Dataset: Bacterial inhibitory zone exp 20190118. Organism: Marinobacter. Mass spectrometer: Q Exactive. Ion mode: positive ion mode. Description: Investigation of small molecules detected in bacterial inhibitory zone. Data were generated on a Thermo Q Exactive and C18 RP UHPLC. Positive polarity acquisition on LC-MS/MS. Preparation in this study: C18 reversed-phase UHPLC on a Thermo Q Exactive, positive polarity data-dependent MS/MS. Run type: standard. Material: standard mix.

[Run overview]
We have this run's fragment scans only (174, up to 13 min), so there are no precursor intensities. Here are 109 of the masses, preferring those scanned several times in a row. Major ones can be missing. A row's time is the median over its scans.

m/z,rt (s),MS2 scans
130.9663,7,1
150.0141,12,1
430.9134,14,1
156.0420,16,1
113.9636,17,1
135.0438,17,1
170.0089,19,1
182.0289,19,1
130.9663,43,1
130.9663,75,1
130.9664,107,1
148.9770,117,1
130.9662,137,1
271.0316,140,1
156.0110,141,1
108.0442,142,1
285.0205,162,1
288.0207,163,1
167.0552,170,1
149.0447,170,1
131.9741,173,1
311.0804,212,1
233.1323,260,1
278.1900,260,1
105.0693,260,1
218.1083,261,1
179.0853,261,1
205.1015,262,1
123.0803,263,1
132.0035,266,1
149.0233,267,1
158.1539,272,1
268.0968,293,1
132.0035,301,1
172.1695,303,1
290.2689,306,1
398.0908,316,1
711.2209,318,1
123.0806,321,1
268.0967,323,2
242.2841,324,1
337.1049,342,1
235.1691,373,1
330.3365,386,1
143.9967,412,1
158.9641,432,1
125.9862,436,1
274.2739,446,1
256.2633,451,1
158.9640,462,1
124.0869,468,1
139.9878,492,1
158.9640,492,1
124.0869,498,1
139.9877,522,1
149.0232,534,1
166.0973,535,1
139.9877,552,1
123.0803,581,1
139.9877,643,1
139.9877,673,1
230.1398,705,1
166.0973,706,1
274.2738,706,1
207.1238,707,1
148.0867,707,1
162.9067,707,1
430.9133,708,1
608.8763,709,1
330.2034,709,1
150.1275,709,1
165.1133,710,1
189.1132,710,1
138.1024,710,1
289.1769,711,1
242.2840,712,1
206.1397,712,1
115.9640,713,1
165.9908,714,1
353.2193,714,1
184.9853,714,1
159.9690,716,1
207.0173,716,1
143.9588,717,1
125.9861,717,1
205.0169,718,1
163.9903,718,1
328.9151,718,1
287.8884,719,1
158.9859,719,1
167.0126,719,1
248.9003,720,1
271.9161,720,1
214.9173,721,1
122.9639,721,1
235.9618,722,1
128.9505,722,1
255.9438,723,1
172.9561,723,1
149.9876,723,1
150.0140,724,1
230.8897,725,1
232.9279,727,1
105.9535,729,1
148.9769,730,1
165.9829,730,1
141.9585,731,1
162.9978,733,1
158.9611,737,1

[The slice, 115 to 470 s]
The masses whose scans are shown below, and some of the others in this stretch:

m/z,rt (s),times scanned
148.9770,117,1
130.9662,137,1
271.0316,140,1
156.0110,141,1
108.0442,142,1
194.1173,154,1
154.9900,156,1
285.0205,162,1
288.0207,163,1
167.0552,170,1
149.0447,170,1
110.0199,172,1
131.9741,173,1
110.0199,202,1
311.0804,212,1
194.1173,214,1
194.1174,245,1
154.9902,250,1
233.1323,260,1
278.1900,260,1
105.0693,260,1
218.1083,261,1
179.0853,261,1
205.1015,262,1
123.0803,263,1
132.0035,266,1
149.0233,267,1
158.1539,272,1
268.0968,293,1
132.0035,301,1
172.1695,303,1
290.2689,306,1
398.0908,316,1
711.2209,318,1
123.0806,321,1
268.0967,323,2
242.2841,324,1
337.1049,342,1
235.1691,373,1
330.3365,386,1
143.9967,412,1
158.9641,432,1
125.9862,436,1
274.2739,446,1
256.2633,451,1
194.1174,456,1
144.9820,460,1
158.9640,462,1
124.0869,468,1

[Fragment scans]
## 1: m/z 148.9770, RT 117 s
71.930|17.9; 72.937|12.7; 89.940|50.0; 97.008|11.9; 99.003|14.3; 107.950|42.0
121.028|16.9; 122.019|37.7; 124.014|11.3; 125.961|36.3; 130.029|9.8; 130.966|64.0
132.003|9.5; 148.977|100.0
Likely inorganic or metal-containing ion. (p = 0.80)

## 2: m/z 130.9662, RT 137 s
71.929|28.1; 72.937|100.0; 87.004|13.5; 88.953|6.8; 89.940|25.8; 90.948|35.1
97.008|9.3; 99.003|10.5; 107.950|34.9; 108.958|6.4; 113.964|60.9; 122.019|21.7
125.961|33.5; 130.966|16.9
Likely inorganic or metal-containing ion. (p = 0.80)

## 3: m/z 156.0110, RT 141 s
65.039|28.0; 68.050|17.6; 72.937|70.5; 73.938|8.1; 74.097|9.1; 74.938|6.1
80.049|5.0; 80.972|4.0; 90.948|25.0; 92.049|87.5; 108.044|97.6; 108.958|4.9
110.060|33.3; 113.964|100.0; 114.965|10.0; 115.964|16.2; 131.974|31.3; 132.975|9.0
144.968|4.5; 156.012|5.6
Likely formula C6H5NO2S ([M+H]+, ion C6H6NO2S+). (p = 0.85).
Peaks: m/z 156.012 C6H6NO2S+ (precursor); m/z 113.964 C3NO2S+ (C3H6 lost); m/z 108.044 C6H6NO+ (OS lost); m/z 92.049 C6H6N+ (O2S lost); m/z 80.049 C5H6N+ (CO2S lost); m/z 68.050 C4H6N+ (C2O2S lost); m/z 65.039 C5H5+ (CHNO2S lost)

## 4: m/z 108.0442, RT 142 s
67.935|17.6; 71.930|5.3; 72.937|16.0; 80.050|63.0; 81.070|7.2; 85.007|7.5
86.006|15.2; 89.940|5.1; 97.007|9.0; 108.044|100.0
Likely formula C6H5NO ([M+H]+, ion C6H6NO+).

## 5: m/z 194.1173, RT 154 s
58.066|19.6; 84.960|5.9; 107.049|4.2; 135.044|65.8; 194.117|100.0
[M]+ of C11H16NO2; best candidate, uncertain: (4-carboxyphenyl)methyl-trimethylazanium, C[N+](C)(C)Cc1ccc(C(=O)O)cc1. (p = 0.57).
Peaks: m/z 194.117 C11H16NO2+ (precursor); m/z 135.044 C8H7O2+ (C3H9N lost); m/z 107.049 C7H7O+ (C4H9NO lost); m/z 58.066 C3H8N+
Structure candidates for C11H16NO2 [M]+, most likely first: (4-carboxyphenyl)methyl-trimethylazanium, C[N+](C)(C)Cc1ccc(C(=O)O)cc1: 0.57; (3-carboxyphenyl)methyl-trimethylazanium, C[N+](C)(C)Cc1cccc(C(=O)O)c1: 0.06; other: 0.37

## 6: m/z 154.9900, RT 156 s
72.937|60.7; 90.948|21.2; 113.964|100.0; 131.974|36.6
Likely inorganic or metal-containing ion. (p = 0.80)

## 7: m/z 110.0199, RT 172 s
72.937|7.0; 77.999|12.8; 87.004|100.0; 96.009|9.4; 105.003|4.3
Likely inorganic or metal-containing ion. This scan alone may not settle the call. (p = 0.90)

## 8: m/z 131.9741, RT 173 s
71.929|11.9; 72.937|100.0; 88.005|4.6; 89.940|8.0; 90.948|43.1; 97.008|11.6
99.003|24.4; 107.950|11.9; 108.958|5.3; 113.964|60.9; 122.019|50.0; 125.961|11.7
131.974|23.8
Likely inorganic or metal-containing ion. (p = 0.80)

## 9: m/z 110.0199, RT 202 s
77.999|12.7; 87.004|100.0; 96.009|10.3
Likely inorganic or metal-containing ion. (p = 0.92)

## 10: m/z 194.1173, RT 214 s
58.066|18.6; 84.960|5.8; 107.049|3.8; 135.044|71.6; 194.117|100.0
[M]+ of C11H16NO2; best candidate, uncertain: (4-carboxyphenyl)methyl-trimethylazanium, C[N+](C)(C)Cc1ccc(C(=O)O)cc1. (p = 0.58).
Peaks: m/z 194.117 C11H16NO2+ (precursor); m/z 135.044 C8H7O2+ (C3H9N lost); m/z 107.049 C7H7O+ (C4H9NO lost); m/z 58.066 C3H8N+
Structure candidates for C11H16NO2 [M]+, most likely first: (4-carboxyphenyl)methyl-trimethylazanium, C[N+](C)(C)Cc1ccc(C(=O)O)cc1: 0.58; (3-carboxyphenyl)methyl-trimethylazanium, C[N+](C)(C)Cc1cccc(C(=O)O)c1: 0.06; other: 0.36

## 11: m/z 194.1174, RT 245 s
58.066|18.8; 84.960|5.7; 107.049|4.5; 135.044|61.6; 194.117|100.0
[M]+ of C11H16NO2; best candidate, uncertain: (4-carboxyphenyl)methyl-trimethylazanium, C[N+](C)(C)Cc1ccc(C(=O)O)cc1. (p = 0.57).
Peaks: m/z 194.117 C11H16NO2+ (precursor); m/z 135.044 C8H7O2+ (C3H9N lost); m/z 107.049 C7H7O+ (C4H9NO lost); m/z 58.066 C3H8N+
Structure candidates for C11H16NO2 [M]+, most likely first: (4-carboxyphenyl)methyl-trimethylazanium, C[N+](C)(C)Cc1ccc(C(=O)O)cc1: 0.57; (3-carboxyphenyl)methyl-trimethylazanium, C[N+](C)(C)Cc1cccc(C(=O)O)c1: 0.06; other: 0.37

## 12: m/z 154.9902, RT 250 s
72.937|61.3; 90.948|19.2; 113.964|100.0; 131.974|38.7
Likely inorganic or metal-containing ion. (p = 0.80)

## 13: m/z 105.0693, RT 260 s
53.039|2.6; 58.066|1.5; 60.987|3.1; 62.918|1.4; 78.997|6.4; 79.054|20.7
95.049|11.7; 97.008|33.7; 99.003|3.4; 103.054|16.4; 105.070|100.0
Ion formula C8H9+; adduct and structure open.

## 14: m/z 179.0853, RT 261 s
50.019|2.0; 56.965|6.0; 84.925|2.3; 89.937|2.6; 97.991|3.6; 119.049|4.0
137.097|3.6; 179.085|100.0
Ion formula probably C14H11+. This ion alone may not settle the call.

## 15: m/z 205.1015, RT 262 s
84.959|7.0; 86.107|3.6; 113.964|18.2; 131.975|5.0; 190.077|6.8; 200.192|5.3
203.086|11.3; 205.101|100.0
Ion formula probably C16H13+. May be an in-source fragment.

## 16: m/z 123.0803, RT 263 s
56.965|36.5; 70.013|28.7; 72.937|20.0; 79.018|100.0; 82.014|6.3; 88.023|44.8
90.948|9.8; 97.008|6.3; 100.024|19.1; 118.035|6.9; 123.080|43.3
Likely formula C8H10O ([M+H]+, ion C8H11O+).

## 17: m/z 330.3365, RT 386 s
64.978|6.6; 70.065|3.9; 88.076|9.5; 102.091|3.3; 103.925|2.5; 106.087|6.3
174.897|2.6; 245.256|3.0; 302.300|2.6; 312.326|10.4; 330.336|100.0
Ion formula C20H44NO2+; adduct and structure open. (p = 1.00).
Peaks: m/z 330.336 C20H44NO2+ (precursor); m/z 312.326 C20H42NO+ (H2O lost)

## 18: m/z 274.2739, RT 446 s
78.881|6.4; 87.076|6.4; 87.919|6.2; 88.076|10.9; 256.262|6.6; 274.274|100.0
Ion formula C16H36NO2+; adduct and structure open.

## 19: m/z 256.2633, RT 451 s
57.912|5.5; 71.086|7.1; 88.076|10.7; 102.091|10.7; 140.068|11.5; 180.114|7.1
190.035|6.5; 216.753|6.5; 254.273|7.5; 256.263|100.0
Likely formula C16H33NO ([M+H]+, ion C16H34NO+).

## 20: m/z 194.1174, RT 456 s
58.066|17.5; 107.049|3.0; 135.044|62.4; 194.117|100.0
[M]+ of C11H16NO2; best candidate, uncertain: (4-carboxyphenyl)methyl-trimethylazanium, C[N+](C)(C)Cc1ccc(C(=O)O)cc1. (p = 0.58).
Peaks: m/z 194.117 C11H16NO2+ (precursor); m/z 135.044 C8H7O2+ (C3H9N lost); m/z 107.049 C7H7O+ (C4H9NO lost); m/z 58.066 C3H8N+
Structure candidates for C11H16NO2 [M]+, most likely first: (4-carboxyphenyl)methyl-trimethylazanium, C[N+](C)(C)Cc1ccc(C(=O)O)cc1: 0.58; (3-carboxyphenyl)methyl-trimethylazanium, C[N+](C)(C)Cc1cccc(C(=O)O)c1: 0.06; other: 0.36

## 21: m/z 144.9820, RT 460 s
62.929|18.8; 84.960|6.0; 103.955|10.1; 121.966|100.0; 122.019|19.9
Likely inorganic or metal-containing ion. (p = 0.80)

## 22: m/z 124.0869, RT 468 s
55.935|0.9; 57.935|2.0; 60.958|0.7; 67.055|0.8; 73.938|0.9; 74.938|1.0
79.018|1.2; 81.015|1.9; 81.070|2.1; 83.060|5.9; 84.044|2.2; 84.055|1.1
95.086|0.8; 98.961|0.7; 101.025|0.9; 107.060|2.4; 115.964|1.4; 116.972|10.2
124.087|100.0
Ion formula C6H10N3+; adduct and structure open.

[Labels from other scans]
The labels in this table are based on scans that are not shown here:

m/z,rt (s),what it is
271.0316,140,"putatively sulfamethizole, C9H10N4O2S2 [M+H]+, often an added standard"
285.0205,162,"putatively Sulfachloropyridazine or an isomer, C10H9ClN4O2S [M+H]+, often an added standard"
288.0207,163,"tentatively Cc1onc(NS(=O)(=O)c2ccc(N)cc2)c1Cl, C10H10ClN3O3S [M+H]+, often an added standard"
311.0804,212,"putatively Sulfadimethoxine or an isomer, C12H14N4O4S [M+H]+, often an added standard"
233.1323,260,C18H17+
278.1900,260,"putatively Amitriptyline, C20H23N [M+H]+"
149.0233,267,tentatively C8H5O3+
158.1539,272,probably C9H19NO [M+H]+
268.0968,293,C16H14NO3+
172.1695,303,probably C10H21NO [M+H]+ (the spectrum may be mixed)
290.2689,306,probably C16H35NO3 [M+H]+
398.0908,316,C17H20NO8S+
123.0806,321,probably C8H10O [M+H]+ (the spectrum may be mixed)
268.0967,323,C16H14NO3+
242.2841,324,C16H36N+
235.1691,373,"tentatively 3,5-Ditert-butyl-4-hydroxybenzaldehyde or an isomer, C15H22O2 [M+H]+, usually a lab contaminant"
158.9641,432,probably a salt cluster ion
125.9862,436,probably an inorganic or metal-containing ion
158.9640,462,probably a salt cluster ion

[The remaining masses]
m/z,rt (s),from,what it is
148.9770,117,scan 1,probably an inorganic or metal-containing ion
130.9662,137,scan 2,probably an inorganic or metal-containing ion
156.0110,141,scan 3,probably C6H5NO2S [M+H]+
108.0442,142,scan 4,probably C6H5NO [M+H]+
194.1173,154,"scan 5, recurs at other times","tentatively (4-carboxyphenyl)methyl-trimethylazanium, C11H16NO2 [M]+, usually a lab contaminant (perhaps background, or a peak's tail)"
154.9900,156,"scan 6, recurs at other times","probably an inorganic or metal-containing ion (perhaps background, or a peak's tail)"
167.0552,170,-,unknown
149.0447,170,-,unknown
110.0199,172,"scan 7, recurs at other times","probably an inorganic or metal-containing ion (perhaps background, or a peak's tail)"
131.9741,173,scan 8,probably an inorganic or metal-containing ion
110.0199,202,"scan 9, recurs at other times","probably an inorganic or metal-containing ion (perhaps background, or a peak's tail)"
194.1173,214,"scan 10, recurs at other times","tentatively (4-carboxyphenyl)methyl-trimethylazanium, C11H16NO2 [M]+, usually a lab contaminant (perhaps background, or a peak's tail)"
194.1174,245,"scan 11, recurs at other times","tentatively (4-carboxyphenyl)methyl-trimethylazanium, C11H16NO2 [M]+, usually a lab contaminant (perhaps background, or a peak's tail)"
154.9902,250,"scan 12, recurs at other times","probably an inorganic or metal-containing ion (perhaps background, or a peak's tail)"
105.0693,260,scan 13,probably C8H9+
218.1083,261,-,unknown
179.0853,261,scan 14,tentatively C14H11+
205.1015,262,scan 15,tentatively C16H13+
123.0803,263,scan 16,probably C8H10O [M+H]+
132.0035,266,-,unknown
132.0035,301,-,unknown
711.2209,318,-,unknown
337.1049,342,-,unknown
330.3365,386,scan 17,C20H44NO2+
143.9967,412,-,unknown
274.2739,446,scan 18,probably C16H36NO2+
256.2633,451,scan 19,probably C16H33NO [M+H]+
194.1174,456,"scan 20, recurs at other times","tentatively (4-carboxyphenyl)methyl-trimethylazanium, C11H16NO2 [M]+, usually a lab contaminant (perhaps background, or a peak's tail)"
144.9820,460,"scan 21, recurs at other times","probably an inorganic or metal-containing ion (perhaps background, or a peak's tail)"
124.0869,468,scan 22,probably C6H10N3+